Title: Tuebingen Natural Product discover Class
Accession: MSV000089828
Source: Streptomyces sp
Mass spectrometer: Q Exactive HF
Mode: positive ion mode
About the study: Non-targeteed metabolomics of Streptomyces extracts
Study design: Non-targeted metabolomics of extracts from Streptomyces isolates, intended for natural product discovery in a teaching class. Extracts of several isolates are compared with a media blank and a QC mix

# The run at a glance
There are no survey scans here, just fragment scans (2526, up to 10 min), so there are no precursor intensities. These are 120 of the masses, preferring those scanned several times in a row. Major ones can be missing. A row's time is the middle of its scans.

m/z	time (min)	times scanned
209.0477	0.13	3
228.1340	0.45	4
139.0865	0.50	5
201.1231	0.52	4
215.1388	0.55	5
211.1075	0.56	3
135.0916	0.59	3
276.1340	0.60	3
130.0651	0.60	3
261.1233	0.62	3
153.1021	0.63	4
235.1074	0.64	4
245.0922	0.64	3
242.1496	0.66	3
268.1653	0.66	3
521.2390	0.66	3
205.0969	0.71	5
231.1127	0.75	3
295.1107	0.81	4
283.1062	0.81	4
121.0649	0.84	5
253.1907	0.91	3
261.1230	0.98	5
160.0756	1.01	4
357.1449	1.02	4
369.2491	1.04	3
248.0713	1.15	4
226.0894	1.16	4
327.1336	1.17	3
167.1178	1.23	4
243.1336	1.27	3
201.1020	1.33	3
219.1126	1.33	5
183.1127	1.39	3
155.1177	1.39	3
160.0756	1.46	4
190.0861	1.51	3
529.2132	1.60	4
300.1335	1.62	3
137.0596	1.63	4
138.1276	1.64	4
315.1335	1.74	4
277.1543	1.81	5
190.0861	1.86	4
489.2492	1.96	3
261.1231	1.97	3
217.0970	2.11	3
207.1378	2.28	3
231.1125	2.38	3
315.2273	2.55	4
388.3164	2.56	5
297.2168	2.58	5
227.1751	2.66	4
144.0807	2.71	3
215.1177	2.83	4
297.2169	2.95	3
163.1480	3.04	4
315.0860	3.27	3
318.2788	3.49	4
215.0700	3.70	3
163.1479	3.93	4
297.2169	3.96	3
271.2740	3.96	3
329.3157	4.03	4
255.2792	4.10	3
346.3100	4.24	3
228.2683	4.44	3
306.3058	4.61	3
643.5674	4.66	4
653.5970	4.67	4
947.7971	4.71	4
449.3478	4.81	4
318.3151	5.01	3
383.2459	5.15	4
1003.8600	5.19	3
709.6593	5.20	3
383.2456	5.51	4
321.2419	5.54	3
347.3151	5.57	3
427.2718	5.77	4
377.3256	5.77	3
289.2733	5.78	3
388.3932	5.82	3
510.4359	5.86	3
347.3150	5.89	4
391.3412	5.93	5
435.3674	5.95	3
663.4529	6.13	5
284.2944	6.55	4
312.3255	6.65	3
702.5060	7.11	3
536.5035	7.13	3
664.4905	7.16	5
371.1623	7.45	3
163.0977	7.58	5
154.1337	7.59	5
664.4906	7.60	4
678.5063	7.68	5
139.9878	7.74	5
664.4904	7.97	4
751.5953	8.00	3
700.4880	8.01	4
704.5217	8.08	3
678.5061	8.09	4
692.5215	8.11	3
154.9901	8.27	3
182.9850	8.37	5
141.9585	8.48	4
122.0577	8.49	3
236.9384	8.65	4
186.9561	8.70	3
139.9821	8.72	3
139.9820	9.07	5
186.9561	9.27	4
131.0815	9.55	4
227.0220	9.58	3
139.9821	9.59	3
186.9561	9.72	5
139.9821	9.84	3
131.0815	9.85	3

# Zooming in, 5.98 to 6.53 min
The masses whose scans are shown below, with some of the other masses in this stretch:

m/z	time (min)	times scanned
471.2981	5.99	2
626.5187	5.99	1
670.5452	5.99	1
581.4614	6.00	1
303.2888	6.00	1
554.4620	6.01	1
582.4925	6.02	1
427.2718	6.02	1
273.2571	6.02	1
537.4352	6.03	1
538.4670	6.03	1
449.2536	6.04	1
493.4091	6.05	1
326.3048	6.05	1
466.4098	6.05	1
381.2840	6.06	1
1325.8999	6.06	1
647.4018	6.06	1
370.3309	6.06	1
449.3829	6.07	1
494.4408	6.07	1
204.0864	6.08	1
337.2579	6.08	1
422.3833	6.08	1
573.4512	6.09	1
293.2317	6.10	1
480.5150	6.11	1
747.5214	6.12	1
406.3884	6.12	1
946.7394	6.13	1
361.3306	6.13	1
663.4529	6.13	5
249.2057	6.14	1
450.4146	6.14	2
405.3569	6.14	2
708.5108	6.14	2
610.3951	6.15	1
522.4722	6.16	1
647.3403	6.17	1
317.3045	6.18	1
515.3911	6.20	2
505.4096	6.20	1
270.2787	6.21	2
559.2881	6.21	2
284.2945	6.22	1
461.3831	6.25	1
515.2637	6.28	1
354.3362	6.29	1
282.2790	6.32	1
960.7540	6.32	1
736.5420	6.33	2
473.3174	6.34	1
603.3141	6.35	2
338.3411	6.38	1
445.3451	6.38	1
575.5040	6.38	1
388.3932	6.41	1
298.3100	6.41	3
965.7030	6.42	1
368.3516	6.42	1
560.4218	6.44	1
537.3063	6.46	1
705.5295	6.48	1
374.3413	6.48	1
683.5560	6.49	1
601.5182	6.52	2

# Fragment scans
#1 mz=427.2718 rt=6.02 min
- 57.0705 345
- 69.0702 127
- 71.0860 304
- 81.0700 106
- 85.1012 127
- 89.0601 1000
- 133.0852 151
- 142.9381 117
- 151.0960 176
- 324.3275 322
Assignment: Likely 2-[2-(2-tetradecoxyethoxy)ethoxy]ethyl hydrogen sulfate, CCCCCCCCCCCCCCOCCOCCOCCOS(=O)(=O)O or a close isomer (C20H42O7S, [M+H]+). Likely class: Organic sulfuric acids and derivatives.
Annotated peaks:
  151.0960 C6H15O4+
  133.0852 C6H13O3+
  89.0601 C4H9O2+
  85.1012 C6H13+
  81.0700 C6H9+
  71.0860 C5H11+
  69.0702 C5H9+
  57.0705 C4H9+

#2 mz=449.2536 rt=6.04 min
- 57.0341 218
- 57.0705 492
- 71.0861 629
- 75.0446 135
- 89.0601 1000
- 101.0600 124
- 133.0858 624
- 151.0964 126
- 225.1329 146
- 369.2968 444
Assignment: Appears at about the same time as scan 1, and the two masses fit one molecule, C20H42O7S, as [M+H]+ there and [M+Na]+ here. [M+Na]+ of C20H42O7S; a weak lead is 2-[2-(2-tetradecoxyethoxy)ethoxy]ethyl hydrogen sulfate, CCCCCCCCCCCCCCOCCOCCOCCOS(=O)(=O)O or something close to it. Another ion of the same compound would help confirm this.
Annotated peaks:
  369.2968 C20H42NaO4+
  225.1329 C9H21O6+
  151.0964 C6H15O4+
  133.0858 C6H13O3+
  101.0600 C5H9O2+
  89.0601 C4H9O2+
  75.0446 C3H7O2+
  71.0861 C5H11+
  57.0705 C4H9+
  57.0341 C3H5O+

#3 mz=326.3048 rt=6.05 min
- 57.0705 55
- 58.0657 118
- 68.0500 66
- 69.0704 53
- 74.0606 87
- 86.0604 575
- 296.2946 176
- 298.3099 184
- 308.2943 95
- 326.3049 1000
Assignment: Ion C20H40NO2+, likely [M+H]+ of C20H39NO2; structure open.
Annotated peaks:
  326.3049 C20H40NO2+ (precursor)
  308.2943 C20H38NO+
  298.3099 C19H40NO+
  296.2946 C19H38NO+
  86.0604 C4H8NO+
  74.0606 C3H8NO+
  69.0704 C5H9+
  68.0500 C4H6N+
  58.0657 C3H8N+
  57.0705 C4H9+

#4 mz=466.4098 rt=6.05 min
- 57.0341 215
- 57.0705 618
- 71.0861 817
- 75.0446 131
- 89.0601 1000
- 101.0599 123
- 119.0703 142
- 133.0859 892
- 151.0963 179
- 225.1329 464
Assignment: Ion C25H56NO6+, likely [M+NH4]+ of C25H52O6; structure open.
Annotated peaks:
  225.1329 C9H21O6+
  151.0963 C6H15O4+
  119.0703 C5H11O3+
  101.0599 C5H9O2+
  75.0446 C3H7O2+
  71.0861 C5H11+
  57.0705 C4H9+
  57.0341 C3H5O+

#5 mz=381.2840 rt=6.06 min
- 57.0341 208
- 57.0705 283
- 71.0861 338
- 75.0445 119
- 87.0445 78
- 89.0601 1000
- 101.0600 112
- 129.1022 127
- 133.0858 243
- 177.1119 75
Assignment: By mass alone: 133.0858 C6H13O3+, 129.1022 C6H13N2O+, 101.0600 C5H9O2+, 89.0601 C4H9O2+, 87.0445 C4H7O2+, 75.0445 C3H7O2+. Often a marker: 133.0858 (polyethylene glycol unit), 89.0601 (polyethylene glycol unit); isomers are possible.

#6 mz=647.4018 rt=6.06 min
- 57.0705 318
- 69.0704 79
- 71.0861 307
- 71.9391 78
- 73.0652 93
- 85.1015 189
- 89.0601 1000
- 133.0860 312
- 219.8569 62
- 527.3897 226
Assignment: By mass alone: 133.0860 C6H13O3+, 89.0601 C4H9O2+, 85.1015 C6H13+, 73.0652 C4H9O+, 69.0704 C5H9+. Often a marker: 133.0860 (polyethylene glycol unit), 89.0601 (polyethylene glycol unit); isomers are possible.

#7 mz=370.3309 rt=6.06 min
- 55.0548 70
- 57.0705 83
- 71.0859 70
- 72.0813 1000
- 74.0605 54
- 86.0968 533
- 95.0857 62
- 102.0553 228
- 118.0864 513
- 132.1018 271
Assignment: [M+H]+ of C22H43NO3; a weak lead is 2-(heptadecanoylamino)pentanoic acid, CCCCCCCCCCCCCCCCC(=O)NC(CCC)C(=O)O or something close to it. Likely class: Carboxylic acids and derivatives.
Chance of each structure for C22H43NO3 [M+H]+:
  2-(heptadecanoylamino)pentanoic acid, CCCCCCCCCCCCCCCCC(=O)NC(CCC)C(=O)O (0.43)
  other (0.57)
Annotated peaks:
  132.1018 C6H14NO2+
  118.0864 C5H12NO2+
  102.0553 C4H8NO2+
  95.0857 C7H11+
  86.0968 C5H12N+
  74.0605 C3H8NO+
  72.0813 C4H10N+
  71.0859 C5H11+
  57.0705 C4H9+
  55.0548 C4H7+

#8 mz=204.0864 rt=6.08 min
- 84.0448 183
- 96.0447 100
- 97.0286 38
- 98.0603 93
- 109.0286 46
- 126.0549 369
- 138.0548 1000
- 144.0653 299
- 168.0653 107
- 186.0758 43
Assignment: Level 2: N-acetylglucosamine | C8H15NO6 | [M+H-H2O]+ | CC(O)=NC1C(O)OC(CO)C(O)C1O The spectrum does not separate it from N-Acetyl-D-Mannosamine (CC(O)=NC(C=O)C(O)C(O)C(O)CO). Compound class: Organic oxygen compounds / Organooxygen compounds.
Annotated peaks:
  186.0758 C8H12NO4+
  168.0653 C8H10NO3+
  144.0653 C6H10NO3+
  138.0548 C7H8NO2+
  126.0549 C6H8NO2+
  109.0286 C6H5O2+
  98.0603 C5H8NO+
  97.0286 C5H5O2+
  96.0447 C5H6NO+
  84.0448 C4H6NO+

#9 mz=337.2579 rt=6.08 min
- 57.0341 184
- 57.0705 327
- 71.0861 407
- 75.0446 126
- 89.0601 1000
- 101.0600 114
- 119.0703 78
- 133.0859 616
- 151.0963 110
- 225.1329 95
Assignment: Ion C17H37O6+, likely [M+H]+ of C17H36O6; structure open. Likely class: Glycerolipids.
Chance of each structure for C17H36O6 [M+H]+:
  CCCCC(CC)COCC(O)COCCOCCOCCO (in silico) (0.12)
  CCCCCCCCOCC(O)COCCOCCOCCO (in silico) (0.06)
  other (0.82)
Annotated peaks:
  225.1329 C9H21O6+
  151.0963 C6H15O4+
  133.0859 C6H13O3+
  119.0703 C5H11O3+
  101.0600 C5H9O2+
  89.0601 C4H9O2+
  75.0446 C3H7O2+
  71.0861 C5H11+
  57.0705 C4H9+
  57.0341 C3H5O+

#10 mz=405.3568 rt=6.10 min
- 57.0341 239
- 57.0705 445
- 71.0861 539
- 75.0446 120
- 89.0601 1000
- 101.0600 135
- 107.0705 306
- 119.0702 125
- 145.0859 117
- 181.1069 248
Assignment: Ion C23H49O5+, likely [M+H]+ of C23H48O5; structure open. Likely class: Glycerolipids.
Annotated peaks:
  181.1069 C7H17O5+
  145.0859 C7H13O3+
  119.0702 C5H11O3+
  107.0705 C4H11O3+
  101.0600 C5H9O2+
  75.0446 C3H7O2+
  71.0861 C5H11+
  57.0705 C4H9+
  57.0341 C3H5O+

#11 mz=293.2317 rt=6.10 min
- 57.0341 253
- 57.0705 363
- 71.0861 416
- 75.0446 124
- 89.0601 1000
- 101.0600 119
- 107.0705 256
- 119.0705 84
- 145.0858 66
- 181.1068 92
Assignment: Ion C15H33O5+, likely [M+H]+ of C15H32O5; structure open. Likely class: Glycerolipids.
Annotated peaks:
  181.1068 C7H17O5+
  145.0858 C7H13O3+
  119.0705 C5H11O3+
  107.0705 C4H11O3+
  101.0600 C5H9O2+
  89.0601 C4H9O2+
  75.0446 C3H7O2+
  71.0861 C5H11+
  57.0705 C4H9+
  57.0341 C3H5O+

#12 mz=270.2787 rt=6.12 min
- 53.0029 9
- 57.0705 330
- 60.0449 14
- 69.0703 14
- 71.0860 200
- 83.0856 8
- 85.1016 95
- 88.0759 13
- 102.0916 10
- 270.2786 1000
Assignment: The ion is C17H36NO+.
Annotated peaks:
  270.2786 C17H36NO+ (precursor)
  85.1016 C6H13+
  71.0860 C5H11+
  69.0703 C5H9+
  60.0449 C2H6NO+
  57.0705 C4H9+

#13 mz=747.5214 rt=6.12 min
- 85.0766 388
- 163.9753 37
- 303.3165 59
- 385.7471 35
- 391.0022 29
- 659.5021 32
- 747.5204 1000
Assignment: Tentative composition C38H76NaO12+. Another ion of the same compound would help confirm this.

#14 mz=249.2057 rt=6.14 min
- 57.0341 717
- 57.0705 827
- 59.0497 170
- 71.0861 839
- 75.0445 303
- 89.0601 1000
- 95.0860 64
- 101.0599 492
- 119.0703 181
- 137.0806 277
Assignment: Ion C13H29O4+, likely [M+H]+ of C13H28O4; structure open. Likely class: Glycerolipids.
Chance of each structure for C13H28O4 [M+H]+:
  3-(2-octoxyethoxy)propane-1,2-diol, CCCCCCCCOCCOCC(O)CO (0.18)
  CCCCCCCCOCC(O)COCCO (in silico) (0.09)
  other (0.73)
Annotated peaks:
  137.0806 C5H13O4+
  119.0703 C5H11O3+
  101.0599 C5H9O2+
  95.0860 C7H11+
  89.0601 C4H9O2+
  75.0445 C3H7O2+
  71.0861 C5H11+
  59.0497 C3H7O+
  57.0705 C4H9+
  57.0341 C3H5O+

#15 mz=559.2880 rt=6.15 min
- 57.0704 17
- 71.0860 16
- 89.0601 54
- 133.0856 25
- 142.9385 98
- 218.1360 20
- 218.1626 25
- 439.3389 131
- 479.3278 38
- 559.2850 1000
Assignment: By mass alone: 133.0856 C6H13O3+, 89.0601 C4H9O2+, 71.0860 C5H11+. Often a marker: 133.0856 (polyethylene glycol unit), 89.0601 (polyethylene glycol unit); isomers are possible.

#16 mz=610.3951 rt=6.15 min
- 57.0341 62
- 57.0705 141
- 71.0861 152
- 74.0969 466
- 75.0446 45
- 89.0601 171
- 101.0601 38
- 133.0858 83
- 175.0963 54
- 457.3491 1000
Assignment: By mass alone: 133.0858 C6H13O3+, 89.0601 C4H9O2+, 74.0969 C4H12N+. Often a marker: 89.0601 (polyethylene glycol unit); isomers are possible.

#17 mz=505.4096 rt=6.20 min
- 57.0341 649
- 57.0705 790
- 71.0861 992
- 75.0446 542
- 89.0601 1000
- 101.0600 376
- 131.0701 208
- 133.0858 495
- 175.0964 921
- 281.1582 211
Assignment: Ion C28H57O7+, likely [M+H]+ of C28H56O7; structure open.
Annotated peaks:
  175.0964 C8H15O4+
  131.0701 C6H11O3+
  101.0600 C5H9O2+
  75.0446 C3H7O2+
  71.0861 C5H11+
  57.0705 C4H9+
  57.0341 C3H5O+

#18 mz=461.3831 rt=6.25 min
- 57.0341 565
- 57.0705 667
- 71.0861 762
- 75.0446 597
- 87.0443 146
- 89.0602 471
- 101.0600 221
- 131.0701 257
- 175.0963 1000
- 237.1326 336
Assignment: The ion is C26H53O6+.
Annotated peaks:
  237.1326 C10H21O6+
  175.0963 C8H15O4+
  131.0701 C6H11O3+
  101.0600 C5H9O2+
  87.0443 C4H7O2+
  75.0446 C3H7O2+
  71.0861 C5H11+
  57.0705 C4H9+
  57.0341 C3H5O+

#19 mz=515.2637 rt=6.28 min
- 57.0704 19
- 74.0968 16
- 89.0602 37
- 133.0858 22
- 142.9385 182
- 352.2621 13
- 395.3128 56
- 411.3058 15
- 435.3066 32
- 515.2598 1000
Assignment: Losses from the precursor: SO3 to 435.3066. By mass alone: 133.0858 C6H13O3+, 89.0602 C4H9O2+, 74.0968 C4H12N+. Often a marker: 89.0602 (polyethylene glycol unit); isomers are possible.

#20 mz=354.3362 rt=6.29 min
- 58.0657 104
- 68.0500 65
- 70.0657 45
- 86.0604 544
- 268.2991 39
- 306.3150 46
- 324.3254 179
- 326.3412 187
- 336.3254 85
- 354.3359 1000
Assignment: Ion C22H44NO2+, likely [M+H]+ of C22H43NO2; structure open.
Annotated peaks:
  354.3359 C22H44NO2+ (precursor)
  336.3254 C22H42NO+
  326.3412 C21H44NO+
  324.3254 C21H42NO+
  306.3150 C21H40N+
  268.2991 C18H38N+
  86.0604 C4H8NO+
  70.0657 C4H8N+
  68.0500 C4H6N+
  58.0657 C3H8N+

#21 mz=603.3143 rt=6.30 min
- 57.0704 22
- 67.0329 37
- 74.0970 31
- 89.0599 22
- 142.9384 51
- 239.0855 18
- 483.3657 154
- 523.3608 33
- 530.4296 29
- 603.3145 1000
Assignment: By mass alone: 89.0599 C4H9O2+.

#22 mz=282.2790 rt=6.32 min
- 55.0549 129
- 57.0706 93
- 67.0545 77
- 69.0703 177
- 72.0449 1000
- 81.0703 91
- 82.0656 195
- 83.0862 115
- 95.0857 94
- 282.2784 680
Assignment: Ion C18H36NO+, likely [M+H]+ of C18H35NO; structure open.
Chance of each structure for C18H35NO [M+H]+:
  CCCCCCCCCCCCCCCC=CC=NO (in silico) (0.16)
  other (0.84)
Annotated peaks:
  282.2784 C18H36NO+ (precursor)
  95.0857 C7H11+
  83.0862 C6H11+
  82.0656 C5H8N+
  81.0703 C6H9+
  72.0449 C3H6NO+
  69.0703 C5H9+
  67.0545 C5H7+
  57.0706 C4H9+
  55.0549 C4H7+

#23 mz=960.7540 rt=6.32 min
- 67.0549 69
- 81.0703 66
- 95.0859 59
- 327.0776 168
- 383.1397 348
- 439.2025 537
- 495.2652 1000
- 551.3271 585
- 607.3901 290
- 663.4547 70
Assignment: By mass alone: 95.0859 C7H11+, 81.0703 C6H9+.

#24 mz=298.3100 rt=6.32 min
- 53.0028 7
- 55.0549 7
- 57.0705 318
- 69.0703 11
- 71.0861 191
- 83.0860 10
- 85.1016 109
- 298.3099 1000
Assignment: The ion is C19H40NO+.
Annotated peaks:
  298.3099 C19H40NO+ (precursor)
  85.1016 C6H13+
  71.0861 C5H11+
  57.0705 C4H9+

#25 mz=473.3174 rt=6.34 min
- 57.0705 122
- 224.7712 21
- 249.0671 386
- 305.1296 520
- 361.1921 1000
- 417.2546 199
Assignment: Ion C29H46O3P+, likely [M+H]+ of C29H45O3P; structure open. Likely class: Benzene and substituted derivatives.
Chance of each structure for C29H45O3P [M+H]+:
  CC(C)(C)c1ccc(OP(C)(=O)Oc2ccc(C(C)(C)C)cc2C(C)(C)C)c(C(C)(C)C)c1 (0.25)
  bis(2,4-ditert-butylphenyl) methyl phosphite, COP(Oc1ccc(C(C)(C)C)cc1C(C)(C)C)Oc1ccc(C(C)(C)C)cc1C(C)(C)C (0.14)
  Cc1cc(C(C)(C)C)c(OP(O)Oc2ccc(C(C)(C)C)cc2C(C)(C)C)c(C(C)(C)C)c1 (0.11)
  other (0.50)
Annotated peaks:
  417.2546 C25H38O3P+
  361.1921 C21H30O3P+
  305.1296 C17H22O3P+
  249.0671 C13H14O3P+
  57.0705 C4H9+

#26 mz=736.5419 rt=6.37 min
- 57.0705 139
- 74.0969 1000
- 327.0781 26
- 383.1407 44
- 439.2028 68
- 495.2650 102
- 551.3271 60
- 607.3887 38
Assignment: By mass alone: 74.0969 C4H12N+. Formula candidates: C46H75NO4P+ 0.14.

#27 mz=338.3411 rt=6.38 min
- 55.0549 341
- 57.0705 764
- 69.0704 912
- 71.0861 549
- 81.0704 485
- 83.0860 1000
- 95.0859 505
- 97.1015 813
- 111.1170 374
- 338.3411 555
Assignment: Ion C22H44NO+, likely [M+H]+ of C22H43NO; structure open. Likely class: Fatty Acyls.
Annotated peaks:
  338.3411 C22H44NO+ (precursor)
  111.1170 C8H15+
  97.1015 C7H13+
  95.0859 C7H11+
  83.0860 C6H11+
  81.0704 C6H9+
  71.0861 C5H11+
  69.0704 C5H9+
  57.0705 C4H9+
  55.0549 C4H7+

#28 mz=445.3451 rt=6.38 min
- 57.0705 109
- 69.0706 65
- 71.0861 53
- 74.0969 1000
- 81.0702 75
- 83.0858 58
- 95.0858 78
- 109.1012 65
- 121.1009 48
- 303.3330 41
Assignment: By mass alone: 109.1012 C8H13+, 95.0858 C7H11+, 83.0858 C6H11+, 81.0702 C6H9+, 74.0969 C4H12N+. Formula candidates: C24H49N2O3S+ 0.28.

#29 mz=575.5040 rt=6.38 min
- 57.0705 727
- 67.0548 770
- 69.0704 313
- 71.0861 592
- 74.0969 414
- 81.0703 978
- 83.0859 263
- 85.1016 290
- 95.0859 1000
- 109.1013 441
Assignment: Ion C37H67O4+, likely [M+H-H2O]+ of C37H68O5; structure open. Likely class: Glycerolipids.
Annotated peaks:
  109.1013 C8H13+
  95.0859 C7H11+
  85.1016 C6H13+
  83.0859 C6H11+
  81.0703 C6H9+
  71.0861 C5H11+
  69.0704 C5H9+
  67.0548 C5H7+
  57.0705 C4H9+

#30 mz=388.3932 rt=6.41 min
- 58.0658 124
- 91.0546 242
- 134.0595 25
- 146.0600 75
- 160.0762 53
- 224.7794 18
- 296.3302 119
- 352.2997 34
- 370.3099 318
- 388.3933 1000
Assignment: The ion is C27H50N+.

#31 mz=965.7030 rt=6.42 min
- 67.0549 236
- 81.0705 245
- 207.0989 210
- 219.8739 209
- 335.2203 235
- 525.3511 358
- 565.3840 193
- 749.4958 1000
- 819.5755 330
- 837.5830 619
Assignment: No confident match or formula.

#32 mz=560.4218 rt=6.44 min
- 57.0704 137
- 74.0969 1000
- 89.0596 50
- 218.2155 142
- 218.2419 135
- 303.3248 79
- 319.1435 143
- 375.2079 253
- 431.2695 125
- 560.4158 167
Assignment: By mass alone: 74.0969 C4H12N+, 57.0704 C4H9+.

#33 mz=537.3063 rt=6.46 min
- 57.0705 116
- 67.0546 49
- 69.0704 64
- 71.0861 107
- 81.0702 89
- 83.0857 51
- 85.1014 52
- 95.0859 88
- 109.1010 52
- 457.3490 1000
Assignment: Tentative composition C24H50NaO9S+. This spectrum alone may not be enough to confirm it.
Chance of each structure for C24H50O9S [M+Na]+:
  CCCCCCCCCCCCCCOCCOCCOCCOCCOCCOS(=O)(=O)O (0.44)
  other (0.56)
Annotated peaks:
  457.3490 C24H50NaO6+
  109.1010 C8H13+
  95.0859 C7H11+
  85.1014 C6H13+
  83.0857 C6H11+
  81.0702 C6H9+
  71.0861 C5H11+
  69.0704 C5H9+
  67.0546 C5H7+
  57.0705 C4H9+

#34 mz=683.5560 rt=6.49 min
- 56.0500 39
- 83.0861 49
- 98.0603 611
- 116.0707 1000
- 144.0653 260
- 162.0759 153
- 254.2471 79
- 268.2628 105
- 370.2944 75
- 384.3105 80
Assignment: Tentative composition C39H75N2O7+.
Chance of each structure for C39H74N2O7 [M+H]+:
  CC(C)CCCCCCCCCCCC(O)CC(=O)NC(CCCC(=O)O)C(=O)OC(CCCCCCCCCCC(C)C)CC(N)=O (0.12)
  CC(C)CCCCCCCCCCCC(CC(N)=O)OC(=O)C(CCCC(=O)O)NC(=O)CC(O)CCCCCCCCCCC(C)C (0.07)
  other (0.81)
Annotated peaks:
  384.3105 C22H42NO4+
  370.2944 C21H40NO4+
  268.2628 C17H34NO+
  254.2471 C16H32NO+
  162.0759 C6H12NO4+
  144.0653 C6H10NO3+
  116.0707 C5H10NO2+
  98.0603 C5H8NO+
  83.0861 C6H11+

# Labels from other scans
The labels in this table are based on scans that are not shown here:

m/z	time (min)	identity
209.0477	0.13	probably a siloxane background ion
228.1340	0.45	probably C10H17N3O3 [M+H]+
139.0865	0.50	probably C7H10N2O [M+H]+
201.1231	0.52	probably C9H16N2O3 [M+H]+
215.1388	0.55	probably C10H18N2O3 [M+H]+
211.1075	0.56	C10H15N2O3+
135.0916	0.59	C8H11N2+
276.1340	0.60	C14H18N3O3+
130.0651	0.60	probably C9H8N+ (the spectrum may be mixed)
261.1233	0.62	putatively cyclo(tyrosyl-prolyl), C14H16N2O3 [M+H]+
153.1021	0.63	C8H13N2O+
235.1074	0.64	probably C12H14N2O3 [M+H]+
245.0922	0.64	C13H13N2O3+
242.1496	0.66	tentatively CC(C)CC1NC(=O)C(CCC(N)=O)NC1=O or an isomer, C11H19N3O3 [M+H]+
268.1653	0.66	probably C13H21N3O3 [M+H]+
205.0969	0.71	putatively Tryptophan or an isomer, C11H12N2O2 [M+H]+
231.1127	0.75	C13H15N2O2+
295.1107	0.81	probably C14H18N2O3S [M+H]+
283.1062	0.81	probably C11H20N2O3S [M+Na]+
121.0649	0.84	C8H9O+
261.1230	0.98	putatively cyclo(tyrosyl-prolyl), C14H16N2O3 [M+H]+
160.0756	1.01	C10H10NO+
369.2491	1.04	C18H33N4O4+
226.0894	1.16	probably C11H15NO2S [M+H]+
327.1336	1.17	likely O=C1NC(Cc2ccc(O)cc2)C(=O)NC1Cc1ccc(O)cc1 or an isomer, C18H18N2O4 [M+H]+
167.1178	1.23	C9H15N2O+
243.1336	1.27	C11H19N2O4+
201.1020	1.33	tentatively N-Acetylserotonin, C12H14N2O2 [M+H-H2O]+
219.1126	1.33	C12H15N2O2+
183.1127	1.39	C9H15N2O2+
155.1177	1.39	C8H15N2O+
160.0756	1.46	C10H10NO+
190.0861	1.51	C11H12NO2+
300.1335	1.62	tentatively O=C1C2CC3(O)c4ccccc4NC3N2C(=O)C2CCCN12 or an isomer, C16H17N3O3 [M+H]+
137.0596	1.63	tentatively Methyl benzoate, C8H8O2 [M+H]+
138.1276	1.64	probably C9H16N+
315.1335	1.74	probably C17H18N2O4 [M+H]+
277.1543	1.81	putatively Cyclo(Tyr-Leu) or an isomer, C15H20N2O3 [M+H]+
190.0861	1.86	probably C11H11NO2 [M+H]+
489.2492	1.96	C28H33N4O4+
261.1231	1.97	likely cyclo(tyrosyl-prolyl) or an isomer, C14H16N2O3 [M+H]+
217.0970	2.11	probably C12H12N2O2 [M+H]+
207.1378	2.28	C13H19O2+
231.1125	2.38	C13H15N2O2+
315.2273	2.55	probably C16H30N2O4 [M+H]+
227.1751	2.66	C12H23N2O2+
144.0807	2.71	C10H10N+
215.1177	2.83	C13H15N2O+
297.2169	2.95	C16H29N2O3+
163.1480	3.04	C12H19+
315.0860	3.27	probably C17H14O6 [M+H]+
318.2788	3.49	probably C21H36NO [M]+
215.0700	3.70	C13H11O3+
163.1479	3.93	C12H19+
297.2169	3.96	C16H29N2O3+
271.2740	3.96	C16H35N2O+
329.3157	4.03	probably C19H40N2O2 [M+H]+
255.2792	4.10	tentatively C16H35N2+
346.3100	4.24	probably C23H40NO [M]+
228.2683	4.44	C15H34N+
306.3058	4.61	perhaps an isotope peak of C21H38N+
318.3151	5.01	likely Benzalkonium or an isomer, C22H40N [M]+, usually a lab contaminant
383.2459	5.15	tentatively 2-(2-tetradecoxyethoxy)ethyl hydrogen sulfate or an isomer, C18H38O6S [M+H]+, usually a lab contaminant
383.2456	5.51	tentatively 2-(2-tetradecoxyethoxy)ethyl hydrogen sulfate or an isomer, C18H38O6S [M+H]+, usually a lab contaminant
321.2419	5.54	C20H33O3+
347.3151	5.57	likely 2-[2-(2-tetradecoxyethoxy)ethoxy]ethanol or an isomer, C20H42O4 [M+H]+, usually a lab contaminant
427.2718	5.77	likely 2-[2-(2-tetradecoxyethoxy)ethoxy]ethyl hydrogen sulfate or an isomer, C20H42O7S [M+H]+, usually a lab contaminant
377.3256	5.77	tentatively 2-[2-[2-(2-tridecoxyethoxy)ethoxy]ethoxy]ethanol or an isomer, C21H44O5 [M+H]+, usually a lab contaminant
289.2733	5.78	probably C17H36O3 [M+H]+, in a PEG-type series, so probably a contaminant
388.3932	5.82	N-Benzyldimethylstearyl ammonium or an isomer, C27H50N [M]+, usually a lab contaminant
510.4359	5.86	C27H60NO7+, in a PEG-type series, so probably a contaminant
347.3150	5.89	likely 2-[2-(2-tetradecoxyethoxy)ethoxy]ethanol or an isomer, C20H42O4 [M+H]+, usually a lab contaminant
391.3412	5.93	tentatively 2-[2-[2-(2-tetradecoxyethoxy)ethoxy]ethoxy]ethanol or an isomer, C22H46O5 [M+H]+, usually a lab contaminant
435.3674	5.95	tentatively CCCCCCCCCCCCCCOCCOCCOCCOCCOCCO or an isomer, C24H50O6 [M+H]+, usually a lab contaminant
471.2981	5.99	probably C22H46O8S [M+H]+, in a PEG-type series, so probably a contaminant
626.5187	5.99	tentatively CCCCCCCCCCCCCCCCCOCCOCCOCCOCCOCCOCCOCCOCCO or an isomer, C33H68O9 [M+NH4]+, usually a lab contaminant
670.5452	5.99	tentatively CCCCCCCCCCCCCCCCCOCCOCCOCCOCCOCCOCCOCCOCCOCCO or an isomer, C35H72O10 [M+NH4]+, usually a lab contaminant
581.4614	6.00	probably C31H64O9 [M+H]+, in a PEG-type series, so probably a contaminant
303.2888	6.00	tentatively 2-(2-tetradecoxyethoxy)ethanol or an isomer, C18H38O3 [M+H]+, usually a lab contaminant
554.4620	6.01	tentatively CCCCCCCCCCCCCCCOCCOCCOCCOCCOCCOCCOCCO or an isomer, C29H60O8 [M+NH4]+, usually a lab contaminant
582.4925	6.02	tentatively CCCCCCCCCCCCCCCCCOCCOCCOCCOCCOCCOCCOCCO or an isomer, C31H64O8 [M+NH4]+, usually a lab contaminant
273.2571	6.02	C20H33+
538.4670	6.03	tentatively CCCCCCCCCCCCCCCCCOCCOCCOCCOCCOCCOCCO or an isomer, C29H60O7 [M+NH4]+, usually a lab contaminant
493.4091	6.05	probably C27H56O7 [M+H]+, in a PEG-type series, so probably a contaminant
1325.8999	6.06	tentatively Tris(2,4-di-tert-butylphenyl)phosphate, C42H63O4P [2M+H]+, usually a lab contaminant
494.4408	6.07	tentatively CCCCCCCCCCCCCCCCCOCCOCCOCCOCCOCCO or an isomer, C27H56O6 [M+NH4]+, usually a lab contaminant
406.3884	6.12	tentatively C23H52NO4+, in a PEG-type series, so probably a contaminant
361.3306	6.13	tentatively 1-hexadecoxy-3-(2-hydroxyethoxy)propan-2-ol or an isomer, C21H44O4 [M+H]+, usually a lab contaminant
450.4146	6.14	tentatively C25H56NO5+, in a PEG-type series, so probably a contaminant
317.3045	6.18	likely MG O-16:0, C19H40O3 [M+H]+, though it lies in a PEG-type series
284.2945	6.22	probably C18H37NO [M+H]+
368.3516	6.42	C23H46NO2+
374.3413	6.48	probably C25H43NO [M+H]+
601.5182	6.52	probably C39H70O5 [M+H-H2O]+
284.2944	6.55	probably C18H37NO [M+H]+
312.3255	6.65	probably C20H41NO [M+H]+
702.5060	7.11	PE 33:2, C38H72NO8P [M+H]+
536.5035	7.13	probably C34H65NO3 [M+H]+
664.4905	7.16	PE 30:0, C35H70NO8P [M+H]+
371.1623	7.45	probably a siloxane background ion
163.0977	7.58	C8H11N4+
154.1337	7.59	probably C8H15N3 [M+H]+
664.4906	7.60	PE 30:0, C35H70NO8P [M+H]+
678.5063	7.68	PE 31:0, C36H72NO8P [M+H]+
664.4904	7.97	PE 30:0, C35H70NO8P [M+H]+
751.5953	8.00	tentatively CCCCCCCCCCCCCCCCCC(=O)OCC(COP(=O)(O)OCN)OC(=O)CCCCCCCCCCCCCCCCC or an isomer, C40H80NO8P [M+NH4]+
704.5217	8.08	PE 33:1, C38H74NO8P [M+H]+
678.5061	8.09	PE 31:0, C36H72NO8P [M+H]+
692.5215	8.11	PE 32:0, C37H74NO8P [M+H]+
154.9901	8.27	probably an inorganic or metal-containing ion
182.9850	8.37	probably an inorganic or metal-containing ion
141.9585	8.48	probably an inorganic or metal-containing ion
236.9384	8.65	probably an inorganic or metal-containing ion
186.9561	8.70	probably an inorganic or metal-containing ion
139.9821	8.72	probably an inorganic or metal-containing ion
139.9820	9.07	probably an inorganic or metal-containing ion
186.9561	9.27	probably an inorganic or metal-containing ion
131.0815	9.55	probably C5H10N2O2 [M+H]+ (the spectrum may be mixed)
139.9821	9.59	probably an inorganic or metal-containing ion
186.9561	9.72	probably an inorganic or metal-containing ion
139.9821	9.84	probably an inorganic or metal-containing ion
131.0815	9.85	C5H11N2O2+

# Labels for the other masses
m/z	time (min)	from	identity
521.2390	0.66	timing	probably [2M+H]+ of the molecule that gives 261.1233 (putatively cyclo(tyrosyl-prolyl))
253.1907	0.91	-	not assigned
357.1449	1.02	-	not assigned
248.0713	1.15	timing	probably [M+Na]+ of the molecule that gives 226.0894 (C11H15NO2S)
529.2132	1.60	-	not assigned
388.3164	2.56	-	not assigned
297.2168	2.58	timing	probably [M+H-H2O]+ of the molecule that gives 315.2273 (C16H30N2O4)
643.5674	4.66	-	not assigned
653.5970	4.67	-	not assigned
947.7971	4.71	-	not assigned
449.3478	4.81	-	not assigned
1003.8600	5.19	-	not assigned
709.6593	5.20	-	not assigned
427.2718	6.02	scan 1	likely 2-[2-(2-tetradecoxyethoxy)ethoxy]ethyl hydrogen sulfate or an isomer, C20H42O7S [M+H]+, usually a lab contaminant
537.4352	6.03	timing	probably [M+H]+ of the molecule that gives 554.4620 (tentatively CCCCCCCCCCCCCCCOCCOCCOCCOCCOCCOCCOCCO or an isomer), usually a lab contaminant
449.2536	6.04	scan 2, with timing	probably [M+Na]+ of the molecule that gives 427.2718 (C20H42O7S), usually a lab contaminant
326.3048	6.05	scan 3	probably C20H39NO2 [M+H]+
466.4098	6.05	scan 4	probably C25H52O6 [M+NH4]+, in a PEG-type series, so probably a contaminant
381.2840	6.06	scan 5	not assigned
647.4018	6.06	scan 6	not assigned
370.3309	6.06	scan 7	tentatively 2-(heptadecanoylamino)pentanoic acid or an isomer, C22H43NO3 [M+H]+
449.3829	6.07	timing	probably [M+H]+ of the molecule that gives 466.4098 (C25H52O6), in a PEG-type series, so probably a contaminant
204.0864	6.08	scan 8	putatively N-acetylglucosamine or an isomer, C8H15NO6 [M+H-H2O]+
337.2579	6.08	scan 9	probably C17H36O6 [M+H]+
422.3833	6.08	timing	probably [M+NH4]+ of the molecule that gives 405.3569 (C23H48O5), in a PEG-type series, so probably a contaminant
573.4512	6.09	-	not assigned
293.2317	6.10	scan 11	probably C15H32O5 [M+H]+
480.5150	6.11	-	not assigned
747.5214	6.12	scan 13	tentatively C38H76NaO12+
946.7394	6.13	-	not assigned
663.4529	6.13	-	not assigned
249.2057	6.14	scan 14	probably C13H28O4 [M+H]+
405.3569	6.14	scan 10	probably C23H48O5 [M+H]+, in a PEG-type series, so probably a contaminant
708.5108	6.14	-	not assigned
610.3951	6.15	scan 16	not assigned
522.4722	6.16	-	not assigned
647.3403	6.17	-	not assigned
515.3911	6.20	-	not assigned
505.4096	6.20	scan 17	probably C28H56O7 [M+H]+
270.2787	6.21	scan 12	C17H36NO+
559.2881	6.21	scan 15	not assigned
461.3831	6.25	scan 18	C26H53O6+
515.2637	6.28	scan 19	not assigned
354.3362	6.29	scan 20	probably C22H43NO2 [M+H]+
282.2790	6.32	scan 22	probably C18H35NO [M+H]+
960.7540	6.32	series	likely a PEG-type polymer or detergent, in a series with steps of C2H4O
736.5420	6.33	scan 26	not assigned
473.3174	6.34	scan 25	probably C29H45O3P [M+H]+
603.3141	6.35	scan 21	not assigned
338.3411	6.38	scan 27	probably C22H43NO [M+H]+
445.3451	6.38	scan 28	not assigned
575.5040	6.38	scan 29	probably C37H68O5 [M+H-H2O]+
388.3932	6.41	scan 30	probably C27H50N+
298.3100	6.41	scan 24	C19H40NO+
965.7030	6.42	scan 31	not assigned
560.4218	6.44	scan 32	not assigned
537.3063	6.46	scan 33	tentatively C24H50NaO9S+
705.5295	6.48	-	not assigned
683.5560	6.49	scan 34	tentatively C39H75N2O7+
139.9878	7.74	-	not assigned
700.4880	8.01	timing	probably [M+Na]+ of the molecule that gives 678.5061 (PE 31:0)
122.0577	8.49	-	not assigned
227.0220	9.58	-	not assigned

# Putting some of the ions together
- At 0.62 min, 2 masses probably come from one molecule, putatively cyclo(tyrosyl-prolyl) (C14H16N2O3): 261.1233 [M+H]+ and 521.2390 [2M+H]+.
- At 1.16 min, 2 masses probably come from one molecule, C11H15NO2S: 226.0894 [M+H]+ and 248.0713 [M+Na]+.
- At 2.55 min, 2 masses probably come from one molecule, C16H30N2O4: 315.2273 [M+H]+ and 297.2168 [M+H-H2O]+.
- At 6.01 min, 2 masses probably come from one molecule, tentatively CCCCCCCCCCCCCCCOCCOCCOCCOCCOCCOCCOCCO or an isomer (C29H60O8), usually a lab contaminant: 554.4620 [M+NH4]+ and 537.4352 [M+H]+.
- At 6.02 min, 2 masses probably come from one molecule, likely 2-[2-(2-tetradecoxyethoxy)ethoxy]ethyl hydrogen sulfate or an isomer (C20H42O7S), usually a lab contaminant: 427.2718 [M+H]+ and 449.2536 [M+Na]+.
- At 6.05 min, 2 masses probably come from one molecule, C25H52O6, in a PEG-type series, so probably a contaminant: 466.4098 [M+NH4]+ and 449.3829 [M+H]+.
- At 6.14 min, 2 masses probably come from one molecule, C23H48O5, in a PEG-type series, so probably a contaminant: 405.3569 [M+H]+ and 422.3833 [M+NH4]+.
- At 8.09 min, 2 masses probably come from one molecule, PE 31:0 (C36H72NO8P): 678.5061 [M+H]+ and 700.4880 [M+Na]+.